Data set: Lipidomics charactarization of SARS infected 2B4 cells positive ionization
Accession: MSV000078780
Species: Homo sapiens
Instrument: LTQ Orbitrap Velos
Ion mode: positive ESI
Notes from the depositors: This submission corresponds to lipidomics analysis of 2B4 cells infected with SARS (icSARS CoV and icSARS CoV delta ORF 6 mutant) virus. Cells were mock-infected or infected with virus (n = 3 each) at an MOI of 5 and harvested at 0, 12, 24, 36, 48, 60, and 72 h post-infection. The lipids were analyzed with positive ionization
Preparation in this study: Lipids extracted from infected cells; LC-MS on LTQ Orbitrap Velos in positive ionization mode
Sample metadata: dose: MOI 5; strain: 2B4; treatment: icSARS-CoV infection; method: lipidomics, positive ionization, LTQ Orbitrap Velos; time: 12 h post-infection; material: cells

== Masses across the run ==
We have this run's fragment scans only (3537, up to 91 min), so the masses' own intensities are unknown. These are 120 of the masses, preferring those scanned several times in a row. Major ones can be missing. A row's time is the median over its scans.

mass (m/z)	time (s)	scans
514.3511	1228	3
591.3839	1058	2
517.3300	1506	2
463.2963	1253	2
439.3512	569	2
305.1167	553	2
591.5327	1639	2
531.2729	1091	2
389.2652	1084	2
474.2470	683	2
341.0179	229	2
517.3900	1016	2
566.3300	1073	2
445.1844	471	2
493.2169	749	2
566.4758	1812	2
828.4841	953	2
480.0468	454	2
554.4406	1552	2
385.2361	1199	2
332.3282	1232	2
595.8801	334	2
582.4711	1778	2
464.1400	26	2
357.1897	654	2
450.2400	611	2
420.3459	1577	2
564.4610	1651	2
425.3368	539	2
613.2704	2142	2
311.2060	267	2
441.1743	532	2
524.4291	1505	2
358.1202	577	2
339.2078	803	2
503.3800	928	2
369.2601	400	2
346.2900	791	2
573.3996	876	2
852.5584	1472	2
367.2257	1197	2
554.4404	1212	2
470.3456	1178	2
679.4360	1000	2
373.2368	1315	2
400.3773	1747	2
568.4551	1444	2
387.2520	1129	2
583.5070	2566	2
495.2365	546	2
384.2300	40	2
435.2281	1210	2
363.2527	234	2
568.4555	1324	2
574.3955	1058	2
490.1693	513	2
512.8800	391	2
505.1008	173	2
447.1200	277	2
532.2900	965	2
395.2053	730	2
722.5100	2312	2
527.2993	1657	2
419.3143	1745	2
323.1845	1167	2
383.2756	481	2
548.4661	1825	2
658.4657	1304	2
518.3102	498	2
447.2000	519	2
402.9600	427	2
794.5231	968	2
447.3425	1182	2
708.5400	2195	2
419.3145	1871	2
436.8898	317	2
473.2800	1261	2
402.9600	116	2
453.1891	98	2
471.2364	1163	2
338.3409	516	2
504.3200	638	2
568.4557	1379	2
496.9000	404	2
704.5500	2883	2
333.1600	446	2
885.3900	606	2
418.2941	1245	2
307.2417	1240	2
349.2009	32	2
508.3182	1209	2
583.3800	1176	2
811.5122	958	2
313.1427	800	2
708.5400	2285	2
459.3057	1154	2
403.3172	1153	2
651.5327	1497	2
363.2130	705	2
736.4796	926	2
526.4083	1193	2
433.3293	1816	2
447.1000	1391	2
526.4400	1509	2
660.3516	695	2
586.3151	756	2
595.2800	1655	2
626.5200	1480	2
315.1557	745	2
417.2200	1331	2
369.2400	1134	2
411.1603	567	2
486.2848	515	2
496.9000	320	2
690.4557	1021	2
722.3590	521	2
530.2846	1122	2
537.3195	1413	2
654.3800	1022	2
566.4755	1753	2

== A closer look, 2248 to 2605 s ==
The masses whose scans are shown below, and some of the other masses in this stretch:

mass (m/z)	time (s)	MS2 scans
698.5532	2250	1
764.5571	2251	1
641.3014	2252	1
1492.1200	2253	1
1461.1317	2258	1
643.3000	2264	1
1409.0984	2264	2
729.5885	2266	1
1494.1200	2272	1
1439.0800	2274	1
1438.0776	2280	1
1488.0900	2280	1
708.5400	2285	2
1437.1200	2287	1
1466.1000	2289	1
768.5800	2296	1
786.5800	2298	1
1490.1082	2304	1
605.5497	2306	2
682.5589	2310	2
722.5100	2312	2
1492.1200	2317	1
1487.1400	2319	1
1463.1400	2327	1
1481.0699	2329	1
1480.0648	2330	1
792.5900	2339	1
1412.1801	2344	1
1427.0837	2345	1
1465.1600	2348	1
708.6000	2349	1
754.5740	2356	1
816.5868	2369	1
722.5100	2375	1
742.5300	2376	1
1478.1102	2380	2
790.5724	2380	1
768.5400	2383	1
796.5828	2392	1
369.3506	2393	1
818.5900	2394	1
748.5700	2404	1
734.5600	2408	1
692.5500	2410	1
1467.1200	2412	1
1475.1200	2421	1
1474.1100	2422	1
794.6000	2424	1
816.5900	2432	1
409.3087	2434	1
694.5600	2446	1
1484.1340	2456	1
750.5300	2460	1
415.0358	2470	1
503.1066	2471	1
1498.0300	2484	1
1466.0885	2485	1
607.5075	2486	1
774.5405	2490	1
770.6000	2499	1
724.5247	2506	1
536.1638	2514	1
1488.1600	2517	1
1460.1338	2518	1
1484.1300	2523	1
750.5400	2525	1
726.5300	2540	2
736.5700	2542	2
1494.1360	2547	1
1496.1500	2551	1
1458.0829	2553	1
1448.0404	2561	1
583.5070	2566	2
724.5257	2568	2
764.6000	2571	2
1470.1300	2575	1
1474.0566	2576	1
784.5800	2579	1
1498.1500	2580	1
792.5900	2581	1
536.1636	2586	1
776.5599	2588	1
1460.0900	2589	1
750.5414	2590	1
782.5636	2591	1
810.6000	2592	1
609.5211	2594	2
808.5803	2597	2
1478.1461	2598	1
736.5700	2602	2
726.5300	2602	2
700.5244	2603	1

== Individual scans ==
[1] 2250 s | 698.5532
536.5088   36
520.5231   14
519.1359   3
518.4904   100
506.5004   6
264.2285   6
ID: C40H76NO8+; most likely C40H75NO8 as [M+H]+. No structure assigned. This scan alone may not settle the call.
Peaks: 518.4904 C34H64NO2+

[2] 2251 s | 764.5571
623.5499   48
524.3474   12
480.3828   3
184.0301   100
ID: Tentative composition C44H79NO7P+. This scan alone may not settle the call.
Peaks: 524.3474 C29H51NO5P+ | 623.5499 C39H76O3P+

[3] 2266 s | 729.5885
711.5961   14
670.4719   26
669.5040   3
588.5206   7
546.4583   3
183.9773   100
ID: Tentative composition C41H82N2O6P+. This scan alone may not settle the call. Much of the strong signal is not assigned to this ion.

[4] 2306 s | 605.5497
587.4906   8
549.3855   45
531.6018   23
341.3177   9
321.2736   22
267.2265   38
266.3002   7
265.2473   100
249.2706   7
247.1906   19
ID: Tentative composition C39H73O4+. Much of the strong signal is not assigned to this ion.

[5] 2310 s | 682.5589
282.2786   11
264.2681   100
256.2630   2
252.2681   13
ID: Probably HexCer 34:1;O2, C40H77NO8, as [M+H-H2O]+.
Peaks: 252.2681 C17H34N+ | 264.2681 C18H34N+ | 282.2786 C18H36NO+

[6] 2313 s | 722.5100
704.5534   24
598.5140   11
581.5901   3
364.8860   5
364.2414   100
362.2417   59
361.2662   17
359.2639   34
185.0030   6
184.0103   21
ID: Tentative composition C41H73NO7P+.

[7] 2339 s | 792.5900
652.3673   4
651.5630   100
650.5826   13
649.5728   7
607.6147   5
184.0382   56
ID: Tentative composition C46H83NO7P+. This scan alone may not settle the call.
Peaks: 184.0382 C11H6NO2+ | 607.6147 C44H79+

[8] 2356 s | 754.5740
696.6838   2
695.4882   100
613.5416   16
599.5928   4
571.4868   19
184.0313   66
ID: Ranked ion formulas (unconfirmed): C43H81NO7P+ 0.36.

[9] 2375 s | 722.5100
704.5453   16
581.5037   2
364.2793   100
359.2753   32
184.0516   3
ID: Tentative composition C41H73NO7P+. This scan alone may not settle the call.

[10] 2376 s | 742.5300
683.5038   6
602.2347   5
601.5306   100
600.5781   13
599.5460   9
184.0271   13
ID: Tentative composition C39H78NNaO8P+. This scan alone may not settle the call.
Peaks: 601.5306 C36H74O4P+ | 683.5038 C39H72O7P+

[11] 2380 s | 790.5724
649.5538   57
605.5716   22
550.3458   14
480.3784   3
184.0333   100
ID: Tentative composition C46H81NO7P+. This scan alone may not settle the call. Much of the strong signal is not assigned to this ion.

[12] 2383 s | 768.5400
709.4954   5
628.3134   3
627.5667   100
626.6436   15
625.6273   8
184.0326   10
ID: Tentative composition C43H77NO8P+. What was isolated is the M+2 isotope of that ion.

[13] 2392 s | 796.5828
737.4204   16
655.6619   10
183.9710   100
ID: Tentative composition C45H83NO8P+. This scan alone may not settle the call. Much of the strong signal is not assigned to this ion.

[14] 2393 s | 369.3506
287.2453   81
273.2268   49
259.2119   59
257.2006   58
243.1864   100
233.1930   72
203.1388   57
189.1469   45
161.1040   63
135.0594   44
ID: Ion formula C27H45+; adduct and structure open. This scan alone may not settle the call. Much of the strong signal is not assigned to this ion.

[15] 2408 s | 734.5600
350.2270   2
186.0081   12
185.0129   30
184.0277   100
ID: Ranked ion formulas (unconfirmed): C40H82NO6P2+ 0.22.

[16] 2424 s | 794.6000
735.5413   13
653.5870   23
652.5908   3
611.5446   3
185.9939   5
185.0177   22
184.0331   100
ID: Tentative composition C46H85NO7P+. This scan alone may not settle the call. Much of the strong signal is not assigned to this ion.

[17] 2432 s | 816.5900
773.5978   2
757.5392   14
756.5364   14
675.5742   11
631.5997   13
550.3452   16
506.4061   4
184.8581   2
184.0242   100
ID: Tentative composition C46H84NNaO7P+. This ion alone may not settle the call.

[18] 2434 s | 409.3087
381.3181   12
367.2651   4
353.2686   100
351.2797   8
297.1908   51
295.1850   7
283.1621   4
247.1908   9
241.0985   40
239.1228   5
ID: Tentative composition C28H41O2+. This scan alone may not settle the call. Much of the strong signal is not assigned to this ion.

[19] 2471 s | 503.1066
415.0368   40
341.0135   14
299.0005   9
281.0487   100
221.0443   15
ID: Reads as siloxane background ion. This scan alone may not settle the call.

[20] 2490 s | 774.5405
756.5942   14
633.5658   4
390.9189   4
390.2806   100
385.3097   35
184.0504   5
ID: Tentative composition C45H77NO7P+. Likely class: Glycerophospholipids. This scan alone may not settle the call.
Peaks: 385.3097 C26H41O2+ | 390.2806 C27H36NO+

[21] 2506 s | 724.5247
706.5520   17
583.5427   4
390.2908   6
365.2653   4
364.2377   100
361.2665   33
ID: Tentative composition C41H75NO7P+. This scan alone may not settle the call.

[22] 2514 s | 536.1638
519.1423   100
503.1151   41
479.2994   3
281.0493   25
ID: Reads as siloxane background ion. This scan alone may not settle the call.

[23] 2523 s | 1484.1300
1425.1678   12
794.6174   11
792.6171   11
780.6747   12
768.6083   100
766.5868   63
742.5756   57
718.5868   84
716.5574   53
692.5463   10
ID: Tentative composition C84H161N2O14P2+. This ion alone may not settle the call. Much of the strong signal is not assigned to this ion.

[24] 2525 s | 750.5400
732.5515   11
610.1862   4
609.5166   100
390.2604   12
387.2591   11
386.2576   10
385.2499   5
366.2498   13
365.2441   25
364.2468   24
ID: C43H77NO7P+; most likely C43H76NO7P as [M+H]+. No structure assigned.
Peaks: 364.2468 C21H34NO4+ | 365.2441 C18H38O5P+

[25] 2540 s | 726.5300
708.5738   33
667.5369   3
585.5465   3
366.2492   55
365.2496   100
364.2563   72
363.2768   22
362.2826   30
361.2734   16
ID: Tentative composition C41H75NO7P+. What was isolated is the M+2 isotope of that ion.

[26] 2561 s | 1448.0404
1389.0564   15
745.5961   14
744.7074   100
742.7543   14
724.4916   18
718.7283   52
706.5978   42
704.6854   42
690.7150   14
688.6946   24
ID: Tentative composition C82H149N2O14P2+. This ion alone may not settle the call. Much of the strong signal is not assigned to this ion.

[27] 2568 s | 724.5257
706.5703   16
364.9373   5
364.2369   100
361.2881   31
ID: Tentative composition C41H75NO7P+. Likely class: Glycerophospholipids. This scan alone may not settle the call.

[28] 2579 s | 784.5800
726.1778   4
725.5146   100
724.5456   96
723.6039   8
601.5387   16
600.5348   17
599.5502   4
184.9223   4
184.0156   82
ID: C44H83NO8P+; most likely C44H82NO8P as [M+H]+. No structure assigned. This scan alone may not settle the call.
Peaks: 184.0156 C7H7NO3P+ | 600.5348 C39H70NO3+ | 725.5146 C41H74O8P+ loss of C3H9N

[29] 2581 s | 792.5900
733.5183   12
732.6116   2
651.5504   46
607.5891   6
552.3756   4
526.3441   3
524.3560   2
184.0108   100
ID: Tentative composition C46H83NO7P+. This scan alone may not settle the call. Much of the strong signal is not assigned to this ion.

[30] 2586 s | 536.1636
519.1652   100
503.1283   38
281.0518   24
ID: Reads as siloxane background ion. This scan alone may not settle the call.

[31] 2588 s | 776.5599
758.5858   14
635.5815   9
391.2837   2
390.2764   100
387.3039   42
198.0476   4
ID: Tentative composition C45H79NO7P+. This scan alone may not settle the call.

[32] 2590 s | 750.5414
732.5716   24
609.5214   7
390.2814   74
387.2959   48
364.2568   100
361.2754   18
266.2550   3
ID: Ion formula C43H77NO7P+; adduct and structure open. This scan alone may not settle the call.

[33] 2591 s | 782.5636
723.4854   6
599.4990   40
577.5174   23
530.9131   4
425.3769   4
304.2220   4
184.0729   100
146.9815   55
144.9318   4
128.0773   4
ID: Ion formula C42H82NNaO8P+; adduct and structure open. Likely class: Glycerophospholipids.
Peaks: 146.9815 C2H5NaO4P+

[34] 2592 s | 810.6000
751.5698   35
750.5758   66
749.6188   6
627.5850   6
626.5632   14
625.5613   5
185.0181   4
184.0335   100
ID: Tentative composition C46H85NO8P+. This scan alone may not settle the call.

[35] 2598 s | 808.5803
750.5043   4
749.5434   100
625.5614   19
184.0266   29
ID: C44H84NNaO8P+; most likely C44H84NO8P as [M+Na]+. No structure assigned. This scan alone may not settle the call.
Peaks: 625.5614 C37H79NaO3P+

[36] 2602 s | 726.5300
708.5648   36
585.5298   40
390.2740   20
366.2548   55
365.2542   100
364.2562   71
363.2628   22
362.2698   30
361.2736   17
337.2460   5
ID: Tentative composition C41H75NO7P+. What was isolated is the M+2 isotope of that ion.

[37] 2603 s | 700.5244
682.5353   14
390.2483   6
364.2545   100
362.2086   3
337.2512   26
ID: Tentative composition C39H75NO7P+. This scan alone may not settle the call.

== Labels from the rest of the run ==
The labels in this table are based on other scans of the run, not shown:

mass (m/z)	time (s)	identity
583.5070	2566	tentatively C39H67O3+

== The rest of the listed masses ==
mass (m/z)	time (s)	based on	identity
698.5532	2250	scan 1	probably C40H75NO8 [M+H]+
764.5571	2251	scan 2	tentatively C44H79NO7P+
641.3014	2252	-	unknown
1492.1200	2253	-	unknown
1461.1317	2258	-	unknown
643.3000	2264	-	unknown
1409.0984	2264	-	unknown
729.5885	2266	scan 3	tentatively C41H82N2O6P+ (the spectrum may be mixed)
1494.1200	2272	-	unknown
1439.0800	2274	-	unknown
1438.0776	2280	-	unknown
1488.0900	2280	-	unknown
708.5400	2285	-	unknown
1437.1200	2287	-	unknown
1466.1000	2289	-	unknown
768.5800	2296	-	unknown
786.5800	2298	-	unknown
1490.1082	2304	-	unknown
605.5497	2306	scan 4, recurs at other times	tentatively C39H73O4+ (the spectrum may be mixed) (perhaps background, or a peak's tail)
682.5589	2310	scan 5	likely HexCer 34:1;O2, C40H77NO8 [M+H-H2O]+
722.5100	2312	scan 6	tentatively C41H73NO7P+
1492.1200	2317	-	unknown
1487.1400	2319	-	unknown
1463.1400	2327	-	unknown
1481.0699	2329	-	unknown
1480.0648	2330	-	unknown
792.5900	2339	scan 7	tentatively C46H83NO7P+
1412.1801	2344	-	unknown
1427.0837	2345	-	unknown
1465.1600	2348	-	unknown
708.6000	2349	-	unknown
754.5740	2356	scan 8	unknown
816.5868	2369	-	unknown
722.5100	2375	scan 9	tentatively C41H73NO7P+
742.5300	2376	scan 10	tentatively C39H78NNaO8P+
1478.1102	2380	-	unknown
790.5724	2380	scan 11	tentatively C46H81NO7P+ (the spectrum may be mixed)
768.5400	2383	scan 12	perhaps an isotope peak of C43H77NO8P+
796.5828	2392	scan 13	tentatively C45H83NO8P+ (the spectrum may be mixed)
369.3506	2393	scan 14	probably C27H45+ (the spectrum may be mixed)
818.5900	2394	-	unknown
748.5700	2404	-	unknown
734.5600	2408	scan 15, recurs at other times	unknown (perhaps background, or a peak's tail)
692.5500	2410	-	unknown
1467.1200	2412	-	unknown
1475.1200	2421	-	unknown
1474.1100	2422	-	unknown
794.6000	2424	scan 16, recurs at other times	tentatively C46H85NO7P+ (the spectrum may be mixed) (perhaps background, or a peak's tail)
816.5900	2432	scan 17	tentatively C46H84NNaO7P+
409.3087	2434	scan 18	tentatively C28H41O2+ (the spectrum may be mixed)
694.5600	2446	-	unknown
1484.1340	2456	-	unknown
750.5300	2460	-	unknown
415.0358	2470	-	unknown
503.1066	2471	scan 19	probably a siloxane background ion
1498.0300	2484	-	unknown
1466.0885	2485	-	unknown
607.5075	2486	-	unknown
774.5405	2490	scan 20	tentatively C45H77NO7P+
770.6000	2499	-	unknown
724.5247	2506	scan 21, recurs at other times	tentatively C41H75NO7P+ (perhaps background, or a peak's tail)
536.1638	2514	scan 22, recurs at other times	probably a siloxane background ion (perhaps background, or a peak's tail)
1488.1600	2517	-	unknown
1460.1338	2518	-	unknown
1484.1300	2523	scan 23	tentatively C84H161N2O14P2+ (the spectrum may be mixed)
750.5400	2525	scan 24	probably C43H76NO7P [M+H]+
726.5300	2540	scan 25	perhaps an isotope peak of C41H75NO7P+
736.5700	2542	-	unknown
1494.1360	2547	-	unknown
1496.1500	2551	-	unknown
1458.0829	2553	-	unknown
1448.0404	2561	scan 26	tentatively C82H149N2O14P2+ (the spectrum may be mixed)
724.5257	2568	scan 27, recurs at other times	tentatively C41H75NO7P+ (perhaps background, or a peak's tail)
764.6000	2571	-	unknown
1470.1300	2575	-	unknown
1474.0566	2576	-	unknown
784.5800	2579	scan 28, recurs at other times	probably C44H82NO8P [M+H]+ (perhaps background, or a peak's tail)
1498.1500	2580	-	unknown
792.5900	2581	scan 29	tentatively C46H83NO7P+ (the spectrum may be mixed)
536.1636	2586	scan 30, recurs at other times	probably a siloxane background ion (perhaps background, or a peak's tail)
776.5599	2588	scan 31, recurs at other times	tentatively C45H79NO7P+ (perhaps background, or a peak's tail)
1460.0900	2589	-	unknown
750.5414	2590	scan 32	probably C43H77NO7P+
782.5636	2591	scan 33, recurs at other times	C42H82NNaO8P+ (perhaps background, or a peak's tail)
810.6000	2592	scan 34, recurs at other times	tentatively C46H85NO8P+ (perhaps background, or a peak's tail)
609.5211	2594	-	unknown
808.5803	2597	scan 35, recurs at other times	probably C44H84NO8P [M+Na]+ (perhaps background, or a peak's tail)
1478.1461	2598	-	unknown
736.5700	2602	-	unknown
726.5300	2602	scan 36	perhaps an isotope peak of C41H75NO7P+
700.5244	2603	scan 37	tentatively C39H75NO7P+